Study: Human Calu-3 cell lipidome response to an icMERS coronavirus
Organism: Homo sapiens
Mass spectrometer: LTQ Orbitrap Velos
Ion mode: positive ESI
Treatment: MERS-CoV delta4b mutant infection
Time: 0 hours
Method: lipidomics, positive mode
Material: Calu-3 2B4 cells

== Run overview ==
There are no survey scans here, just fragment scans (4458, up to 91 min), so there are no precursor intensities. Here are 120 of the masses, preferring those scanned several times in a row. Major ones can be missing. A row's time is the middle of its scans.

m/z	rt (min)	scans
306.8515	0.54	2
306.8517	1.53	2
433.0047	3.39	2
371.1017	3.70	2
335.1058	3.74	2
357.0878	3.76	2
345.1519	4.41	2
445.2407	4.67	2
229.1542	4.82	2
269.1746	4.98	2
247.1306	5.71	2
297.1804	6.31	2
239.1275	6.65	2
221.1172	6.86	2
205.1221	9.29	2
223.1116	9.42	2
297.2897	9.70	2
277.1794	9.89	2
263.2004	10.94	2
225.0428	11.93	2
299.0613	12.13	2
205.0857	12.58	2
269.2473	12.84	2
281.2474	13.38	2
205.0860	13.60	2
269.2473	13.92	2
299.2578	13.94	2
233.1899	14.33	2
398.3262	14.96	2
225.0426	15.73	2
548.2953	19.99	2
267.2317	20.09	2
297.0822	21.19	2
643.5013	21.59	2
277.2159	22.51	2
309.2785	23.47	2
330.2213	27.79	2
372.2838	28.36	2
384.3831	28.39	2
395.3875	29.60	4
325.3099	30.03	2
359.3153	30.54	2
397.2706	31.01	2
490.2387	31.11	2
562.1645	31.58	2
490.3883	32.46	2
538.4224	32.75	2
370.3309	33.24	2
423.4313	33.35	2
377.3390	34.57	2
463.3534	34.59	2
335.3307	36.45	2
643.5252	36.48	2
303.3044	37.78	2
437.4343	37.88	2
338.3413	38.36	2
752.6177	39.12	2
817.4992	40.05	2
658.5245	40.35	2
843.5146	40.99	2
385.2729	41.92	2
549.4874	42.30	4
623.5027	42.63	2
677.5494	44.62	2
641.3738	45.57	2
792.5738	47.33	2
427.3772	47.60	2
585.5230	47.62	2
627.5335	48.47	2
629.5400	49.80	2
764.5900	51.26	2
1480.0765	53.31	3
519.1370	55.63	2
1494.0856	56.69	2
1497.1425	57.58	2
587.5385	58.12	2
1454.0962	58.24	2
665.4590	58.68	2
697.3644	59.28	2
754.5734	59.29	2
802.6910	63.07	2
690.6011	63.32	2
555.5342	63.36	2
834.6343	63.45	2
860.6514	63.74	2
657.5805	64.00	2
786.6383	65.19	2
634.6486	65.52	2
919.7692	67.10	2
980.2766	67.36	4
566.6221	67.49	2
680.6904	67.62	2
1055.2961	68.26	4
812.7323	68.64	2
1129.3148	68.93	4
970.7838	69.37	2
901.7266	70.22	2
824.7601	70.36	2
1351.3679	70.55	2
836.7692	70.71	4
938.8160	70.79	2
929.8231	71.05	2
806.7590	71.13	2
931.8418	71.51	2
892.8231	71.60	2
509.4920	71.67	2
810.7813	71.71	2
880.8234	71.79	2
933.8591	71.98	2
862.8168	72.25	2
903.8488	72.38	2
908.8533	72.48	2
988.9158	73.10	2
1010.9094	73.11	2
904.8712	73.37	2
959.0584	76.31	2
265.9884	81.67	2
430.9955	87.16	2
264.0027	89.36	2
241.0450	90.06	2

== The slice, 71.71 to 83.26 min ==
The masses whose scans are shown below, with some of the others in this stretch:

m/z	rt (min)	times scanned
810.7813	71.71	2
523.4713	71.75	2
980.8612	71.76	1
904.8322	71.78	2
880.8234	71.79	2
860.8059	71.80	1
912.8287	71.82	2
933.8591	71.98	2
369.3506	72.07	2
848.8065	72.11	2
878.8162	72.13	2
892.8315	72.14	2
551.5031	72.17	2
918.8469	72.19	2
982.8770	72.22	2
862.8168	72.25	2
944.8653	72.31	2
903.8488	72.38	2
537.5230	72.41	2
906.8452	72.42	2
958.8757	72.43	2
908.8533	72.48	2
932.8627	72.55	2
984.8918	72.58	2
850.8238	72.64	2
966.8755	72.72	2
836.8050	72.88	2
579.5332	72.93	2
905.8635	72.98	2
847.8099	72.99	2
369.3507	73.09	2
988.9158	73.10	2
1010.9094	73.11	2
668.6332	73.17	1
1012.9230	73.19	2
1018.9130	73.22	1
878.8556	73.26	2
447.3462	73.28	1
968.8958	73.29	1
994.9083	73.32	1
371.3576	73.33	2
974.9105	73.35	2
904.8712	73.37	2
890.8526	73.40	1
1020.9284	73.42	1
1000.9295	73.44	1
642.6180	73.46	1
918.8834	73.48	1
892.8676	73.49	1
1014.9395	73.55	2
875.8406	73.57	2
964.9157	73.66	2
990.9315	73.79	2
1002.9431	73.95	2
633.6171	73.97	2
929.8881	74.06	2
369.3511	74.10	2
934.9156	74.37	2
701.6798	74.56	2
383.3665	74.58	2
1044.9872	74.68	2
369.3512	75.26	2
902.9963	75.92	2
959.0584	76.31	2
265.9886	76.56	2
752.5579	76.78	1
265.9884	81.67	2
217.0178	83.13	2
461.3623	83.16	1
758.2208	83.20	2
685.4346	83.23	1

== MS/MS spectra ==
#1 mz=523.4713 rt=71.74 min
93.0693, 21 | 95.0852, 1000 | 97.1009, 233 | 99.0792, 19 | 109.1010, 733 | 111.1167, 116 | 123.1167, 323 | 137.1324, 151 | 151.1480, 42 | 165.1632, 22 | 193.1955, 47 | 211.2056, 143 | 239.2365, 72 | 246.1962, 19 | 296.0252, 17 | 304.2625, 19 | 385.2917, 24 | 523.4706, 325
Best ion formula, uncertain: C33H63O4+.
Peak assignments: 95.0852 C7H11+; 97.1009 C7H13+; 109.1010 C8H13+; 111.1167 C8H15+; 123.1167 C9H15+; 137.1324 C10H17+; 151.1480 C11H19+; 193.1955 C14H25+; 211.2056 C14H27O+; 239.2365 C16H31O+; 523.4706 C33H63O4+ (precursor)

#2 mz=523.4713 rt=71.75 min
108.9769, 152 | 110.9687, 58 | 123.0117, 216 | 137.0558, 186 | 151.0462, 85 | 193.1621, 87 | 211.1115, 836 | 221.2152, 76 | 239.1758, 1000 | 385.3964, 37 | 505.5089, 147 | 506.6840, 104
Ion formula C33H63O4+; adduct and structure open. This scan alone may not settle the call.

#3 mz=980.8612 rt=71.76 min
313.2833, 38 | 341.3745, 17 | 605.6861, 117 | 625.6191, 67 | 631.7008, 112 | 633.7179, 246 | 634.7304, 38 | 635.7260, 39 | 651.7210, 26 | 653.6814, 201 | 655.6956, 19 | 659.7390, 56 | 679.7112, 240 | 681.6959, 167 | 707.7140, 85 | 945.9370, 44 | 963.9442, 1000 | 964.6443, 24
Best ion formula, uncertain: C63H114NO6+. This scan alone may not settle the call.

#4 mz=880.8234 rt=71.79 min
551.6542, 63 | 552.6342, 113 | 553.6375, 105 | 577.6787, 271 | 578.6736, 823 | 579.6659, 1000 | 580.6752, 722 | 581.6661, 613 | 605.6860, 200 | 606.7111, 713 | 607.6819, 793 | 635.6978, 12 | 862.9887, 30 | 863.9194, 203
Best ion formula, uncertain: C55H108NO6+. What was isolated is the M+2 isotope of that ion.

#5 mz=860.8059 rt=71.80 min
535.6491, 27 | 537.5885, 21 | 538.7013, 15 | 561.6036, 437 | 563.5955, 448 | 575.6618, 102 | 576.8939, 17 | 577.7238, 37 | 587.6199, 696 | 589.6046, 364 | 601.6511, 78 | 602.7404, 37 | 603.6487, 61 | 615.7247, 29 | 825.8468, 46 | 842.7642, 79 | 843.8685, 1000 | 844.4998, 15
Best ion formula, uncertain: C55H106NO5+. This scan alone may not settle the call.

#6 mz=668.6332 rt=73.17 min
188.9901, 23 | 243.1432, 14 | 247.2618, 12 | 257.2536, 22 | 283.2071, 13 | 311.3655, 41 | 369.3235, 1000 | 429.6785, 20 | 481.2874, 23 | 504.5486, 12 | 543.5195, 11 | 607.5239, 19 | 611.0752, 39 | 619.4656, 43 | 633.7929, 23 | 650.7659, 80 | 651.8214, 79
Best ion formula, uncertain: C45H82NO2+. This scan alone may not settle the call. Much of the strong signal is not assigned to this ion.

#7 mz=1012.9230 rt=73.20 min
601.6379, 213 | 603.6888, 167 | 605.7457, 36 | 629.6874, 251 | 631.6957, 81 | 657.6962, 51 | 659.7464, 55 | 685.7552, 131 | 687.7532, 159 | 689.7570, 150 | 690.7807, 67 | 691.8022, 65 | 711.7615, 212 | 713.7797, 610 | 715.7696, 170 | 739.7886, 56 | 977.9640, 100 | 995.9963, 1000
Best ion formula, uncertain: C65H122NO6+.

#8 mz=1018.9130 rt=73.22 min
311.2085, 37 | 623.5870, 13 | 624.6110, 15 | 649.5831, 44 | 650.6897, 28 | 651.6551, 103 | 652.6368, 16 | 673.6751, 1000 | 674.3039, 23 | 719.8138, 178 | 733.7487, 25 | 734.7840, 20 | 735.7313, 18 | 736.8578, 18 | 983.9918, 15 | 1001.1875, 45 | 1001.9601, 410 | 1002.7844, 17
Best ion formula, uncertain: C67H120NO5+. This scan alone may not settle the call. Confidence 0.70.

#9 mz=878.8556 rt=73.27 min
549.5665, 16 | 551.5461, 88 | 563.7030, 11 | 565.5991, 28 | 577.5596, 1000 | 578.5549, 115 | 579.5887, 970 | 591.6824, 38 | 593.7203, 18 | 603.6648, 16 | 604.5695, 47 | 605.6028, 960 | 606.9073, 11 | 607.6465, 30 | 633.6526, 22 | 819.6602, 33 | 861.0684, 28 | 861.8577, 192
Best ion formula, uncertain: C56H112NO5+. This scan alone may not settle the call.

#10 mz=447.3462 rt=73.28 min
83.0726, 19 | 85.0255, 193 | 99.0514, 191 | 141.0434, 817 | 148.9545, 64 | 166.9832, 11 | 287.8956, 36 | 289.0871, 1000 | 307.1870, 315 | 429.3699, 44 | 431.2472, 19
Best ion formula, uncertain: C28H47O4+. This scan alone may not settle the call. Much of the strong signal is not assigned to this ion.

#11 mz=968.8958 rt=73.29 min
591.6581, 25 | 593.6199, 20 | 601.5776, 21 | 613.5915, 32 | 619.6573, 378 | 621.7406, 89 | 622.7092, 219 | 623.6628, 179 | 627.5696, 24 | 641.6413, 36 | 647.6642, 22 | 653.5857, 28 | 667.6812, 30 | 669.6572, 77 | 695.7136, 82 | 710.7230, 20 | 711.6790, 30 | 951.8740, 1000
Best ion formula, uncertain: C63H118NO5+. This scan alone may not settle the call. Confidence 0.68.
Peak assignments: 951.8740 C63H115O5+ loss of NH3

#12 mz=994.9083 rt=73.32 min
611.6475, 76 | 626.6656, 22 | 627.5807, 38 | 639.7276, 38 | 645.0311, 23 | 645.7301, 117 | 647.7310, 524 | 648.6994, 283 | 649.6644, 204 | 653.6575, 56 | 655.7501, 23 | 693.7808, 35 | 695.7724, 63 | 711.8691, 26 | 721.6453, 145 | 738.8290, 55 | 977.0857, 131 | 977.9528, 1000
Best ion formula, uncertain: C65H118NO5+. What was isolated is the M+2 isotope of that ion.

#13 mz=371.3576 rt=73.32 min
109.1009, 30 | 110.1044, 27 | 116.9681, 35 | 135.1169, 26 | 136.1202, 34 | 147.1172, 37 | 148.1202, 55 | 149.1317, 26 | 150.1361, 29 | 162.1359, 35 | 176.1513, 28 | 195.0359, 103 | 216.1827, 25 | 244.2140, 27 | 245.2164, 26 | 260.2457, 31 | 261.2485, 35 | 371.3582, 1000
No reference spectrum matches. No formula scored well. Small ions: 147.1172 C11H15+, 135.1169 C10H15+, 109.1009 C8H13+.

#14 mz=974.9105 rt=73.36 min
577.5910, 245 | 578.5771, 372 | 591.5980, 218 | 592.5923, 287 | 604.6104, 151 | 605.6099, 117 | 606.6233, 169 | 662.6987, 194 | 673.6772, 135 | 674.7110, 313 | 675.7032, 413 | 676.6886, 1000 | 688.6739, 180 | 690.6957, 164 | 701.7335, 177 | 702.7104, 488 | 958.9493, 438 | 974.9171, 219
Best ion formula, uncertain: C62H120NO6+.

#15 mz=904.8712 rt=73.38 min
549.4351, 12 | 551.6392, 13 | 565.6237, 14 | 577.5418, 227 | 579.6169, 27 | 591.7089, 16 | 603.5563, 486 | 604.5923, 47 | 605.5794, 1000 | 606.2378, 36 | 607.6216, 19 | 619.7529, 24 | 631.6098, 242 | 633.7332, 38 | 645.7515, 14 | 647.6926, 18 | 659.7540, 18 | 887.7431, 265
Best ion formula, uncertain: C58H114NO5+. This scan alone may not settle the call.

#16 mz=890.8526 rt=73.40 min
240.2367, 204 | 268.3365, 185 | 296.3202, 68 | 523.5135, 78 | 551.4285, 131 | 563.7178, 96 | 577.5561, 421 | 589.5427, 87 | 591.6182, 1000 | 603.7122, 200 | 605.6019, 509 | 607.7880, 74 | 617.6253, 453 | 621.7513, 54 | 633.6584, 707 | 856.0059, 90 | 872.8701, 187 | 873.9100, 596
Best ion formula, uncertain: C57H112NO5+.

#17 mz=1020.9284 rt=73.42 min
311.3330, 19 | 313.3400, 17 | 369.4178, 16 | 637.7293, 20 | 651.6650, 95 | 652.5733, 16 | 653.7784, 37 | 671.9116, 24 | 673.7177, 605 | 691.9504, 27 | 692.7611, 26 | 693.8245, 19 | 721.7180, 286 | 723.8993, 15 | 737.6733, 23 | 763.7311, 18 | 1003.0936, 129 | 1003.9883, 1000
Best ion formula, uncertain: C67H122NO5+. This scan alone may not settle the call.

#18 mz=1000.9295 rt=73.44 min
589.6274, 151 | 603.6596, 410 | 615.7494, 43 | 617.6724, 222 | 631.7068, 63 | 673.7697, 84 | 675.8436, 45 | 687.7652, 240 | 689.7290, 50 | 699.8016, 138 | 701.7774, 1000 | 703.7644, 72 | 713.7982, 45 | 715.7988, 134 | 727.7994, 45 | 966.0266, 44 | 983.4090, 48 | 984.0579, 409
Best ion formula, uncertain: C64H122NO6+. This scan alone may not settle the call.

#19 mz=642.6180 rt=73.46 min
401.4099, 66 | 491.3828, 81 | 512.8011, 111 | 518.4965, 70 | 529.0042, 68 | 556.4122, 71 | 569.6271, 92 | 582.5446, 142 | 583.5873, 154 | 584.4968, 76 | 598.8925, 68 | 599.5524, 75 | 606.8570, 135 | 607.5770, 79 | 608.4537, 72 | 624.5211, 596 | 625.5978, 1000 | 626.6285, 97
Best ion formula, uncertain: C43H80NO2+.

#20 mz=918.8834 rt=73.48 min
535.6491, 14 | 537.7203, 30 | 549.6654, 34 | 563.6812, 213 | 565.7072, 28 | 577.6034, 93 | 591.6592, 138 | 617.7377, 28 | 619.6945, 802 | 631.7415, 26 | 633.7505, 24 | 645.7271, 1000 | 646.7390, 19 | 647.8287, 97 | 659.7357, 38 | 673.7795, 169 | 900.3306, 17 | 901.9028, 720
Best ion formula, uncertain: C59H116NO5+. This scan alone may not settle the call.

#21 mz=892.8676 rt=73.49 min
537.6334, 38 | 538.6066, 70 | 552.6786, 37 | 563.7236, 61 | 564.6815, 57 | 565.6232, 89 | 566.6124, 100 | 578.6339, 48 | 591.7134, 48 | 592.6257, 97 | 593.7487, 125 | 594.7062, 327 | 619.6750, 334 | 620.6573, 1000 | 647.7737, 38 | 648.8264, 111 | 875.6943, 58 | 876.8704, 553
Best ion formula, uncertain: C57H114NO5+.

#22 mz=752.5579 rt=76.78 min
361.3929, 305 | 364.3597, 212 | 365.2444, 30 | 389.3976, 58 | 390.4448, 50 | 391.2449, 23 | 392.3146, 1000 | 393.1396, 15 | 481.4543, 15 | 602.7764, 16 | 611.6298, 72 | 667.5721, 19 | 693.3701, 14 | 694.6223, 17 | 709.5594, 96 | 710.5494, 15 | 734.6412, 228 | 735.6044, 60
Tentatively the lipid PE 38:3 (C43H80NO8P, [M+H-H2O]+). Confidence 0.58.
Peak assignments: 392.3146 C24H42NO3+

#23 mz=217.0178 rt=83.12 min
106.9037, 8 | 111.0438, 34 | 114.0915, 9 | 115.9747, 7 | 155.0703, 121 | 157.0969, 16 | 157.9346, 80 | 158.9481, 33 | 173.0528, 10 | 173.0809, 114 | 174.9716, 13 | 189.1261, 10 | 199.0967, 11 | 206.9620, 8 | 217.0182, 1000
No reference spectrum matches. No formula scored well. Precursor loses C3H6 to 174.9716. Small ions: 111.0438 C6H7O2+.

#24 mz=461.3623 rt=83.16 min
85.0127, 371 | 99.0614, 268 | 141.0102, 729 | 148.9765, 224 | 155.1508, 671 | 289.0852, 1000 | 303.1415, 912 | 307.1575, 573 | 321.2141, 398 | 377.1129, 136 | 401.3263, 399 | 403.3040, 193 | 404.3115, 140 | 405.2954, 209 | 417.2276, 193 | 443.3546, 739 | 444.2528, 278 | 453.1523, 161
Best ion formula, uncertain: C29H49O4+. This scan alone may not settle the call. Much of the strong signal is not assigned to this ion.

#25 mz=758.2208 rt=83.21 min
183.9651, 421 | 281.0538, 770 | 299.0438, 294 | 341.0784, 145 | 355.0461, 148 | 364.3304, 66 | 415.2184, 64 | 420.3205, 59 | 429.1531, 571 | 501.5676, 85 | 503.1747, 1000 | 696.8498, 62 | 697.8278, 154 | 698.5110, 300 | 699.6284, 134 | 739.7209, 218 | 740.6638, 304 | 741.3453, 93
Likely siloxane background ion. This scan alone may not settle the call. Confidence 0.93.

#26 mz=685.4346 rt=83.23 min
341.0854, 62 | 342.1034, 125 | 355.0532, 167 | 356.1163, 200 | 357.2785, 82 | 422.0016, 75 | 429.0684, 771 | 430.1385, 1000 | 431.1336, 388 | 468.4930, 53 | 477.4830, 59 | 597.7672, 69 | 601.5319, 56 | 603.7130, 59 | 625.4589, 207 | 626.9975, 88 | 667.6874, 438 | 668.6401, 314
Ion formula C42H63NaO4P+; adduct and structure open. This ion alone may not settle the call.

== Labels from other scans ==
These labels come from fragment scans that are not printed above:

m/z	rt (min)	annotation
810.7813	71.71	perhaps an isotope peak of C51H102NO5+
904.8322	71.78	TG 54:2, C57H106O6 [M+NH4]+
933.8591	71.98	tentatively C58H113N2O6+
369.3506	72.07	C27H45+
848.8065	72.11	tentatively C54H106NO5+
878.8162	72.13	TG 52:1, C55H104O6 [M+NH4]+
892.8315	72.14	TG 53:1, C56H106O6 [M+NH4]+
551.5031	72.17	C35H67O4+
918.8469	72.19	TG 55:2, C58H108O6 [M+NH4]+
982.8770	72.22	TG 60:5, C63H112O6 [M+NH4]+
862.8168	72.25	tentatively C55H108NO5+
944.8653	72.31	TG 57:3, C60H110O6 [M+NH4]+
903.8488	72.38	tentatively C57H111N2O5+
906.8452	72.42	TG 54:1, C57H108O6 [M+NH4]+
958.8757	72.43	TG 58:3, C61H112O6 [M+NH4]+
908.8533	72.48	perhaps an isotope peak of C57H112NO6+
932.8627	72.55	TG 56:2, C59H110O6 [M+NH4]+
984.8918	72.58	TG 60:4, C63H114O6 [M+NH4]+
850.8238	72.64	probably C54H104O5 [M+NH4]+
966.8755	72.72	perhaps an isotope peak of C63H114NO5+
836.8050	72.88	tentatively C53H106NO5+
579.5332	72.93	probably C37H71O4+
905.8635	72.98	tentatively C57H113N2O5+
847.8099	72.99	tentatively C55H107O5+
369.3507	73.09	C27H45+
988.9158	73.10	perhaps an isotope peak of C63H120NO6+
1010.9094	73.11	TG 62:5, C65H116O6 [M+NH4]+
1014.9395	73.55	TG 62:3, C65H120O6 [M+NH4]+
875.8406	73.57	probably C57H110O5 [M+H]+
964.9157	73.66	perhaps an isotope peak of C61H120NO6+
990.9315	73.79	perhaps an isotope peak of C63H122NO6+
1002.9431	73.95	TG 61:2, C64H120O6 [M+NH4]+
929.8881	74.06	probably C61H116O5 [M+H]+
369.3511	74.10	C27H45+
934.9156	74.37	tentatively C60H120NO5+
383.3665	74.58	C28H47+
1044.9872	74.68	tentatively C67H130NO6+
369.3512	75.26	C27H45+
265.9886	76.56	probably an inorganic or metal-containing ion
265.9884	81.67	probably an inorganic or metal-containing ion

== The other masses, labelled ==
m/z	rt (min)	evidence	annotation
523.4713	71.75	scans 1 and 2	tentatively C33H63O4+
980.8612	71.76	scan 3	tentatively C63H114NO6+
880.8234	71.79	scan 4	perhaps an isotope peak of C55H108NO6+
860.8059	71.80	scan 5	tentatively C55H106NO5+
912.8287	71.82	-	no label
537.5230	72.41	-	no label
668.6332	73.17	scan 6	tentatively C45H82NO2+ (the spectrum may be mixed)
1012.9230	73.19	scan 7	tentatively C65H122NO6+
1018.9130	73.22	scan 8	tentatively C67H120NO5+
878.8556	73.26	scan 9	tentatively C56H112NO5+
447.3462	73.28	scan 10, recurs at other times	tentatively C28H47O4+ (the spectrum may be mixed) (perhaps background, or a peak's tail)
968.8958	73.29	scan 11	tentatively C63H118NO5+
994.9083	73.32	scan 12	perhaps an isotope peak of C65H118NO5+
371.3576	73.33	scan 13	no label
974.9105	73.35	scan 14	tentatively C62H120NO6+
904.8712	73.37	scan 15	tentatively C58H114NO5+
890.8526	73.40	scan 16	tentatively C57H112NO5+
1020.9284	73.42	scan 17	tentatively C67H122NO5+
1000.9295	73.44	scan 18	tentatively C64H122NO6+
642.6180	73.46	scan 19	tentatively C43H80NO2+
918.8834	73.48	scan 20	tentatively C59H116NO5+
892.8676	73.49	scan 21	tentatively C57H114NO5+
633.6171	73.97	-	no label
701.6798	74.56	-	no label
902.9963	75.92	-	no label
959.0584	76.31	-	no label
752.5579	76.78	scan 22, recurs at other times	tentatively PE 38:3, C43H80NO8P [M+H-H2O]+ (perhaps background, or a peak's tail)
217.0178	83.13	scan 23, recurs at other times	no label (perhaps background, or a peak's tail)
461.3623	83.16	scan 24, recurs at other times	tentatively C29H49O4+ (the spectrum may be mixed) (perhaps background, or a peak's tail)
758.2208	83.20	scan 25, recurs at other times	probably a siloxane background ion (perhaps background, or a peak's tail)
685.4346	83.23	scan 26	probably C42H63NaO4P+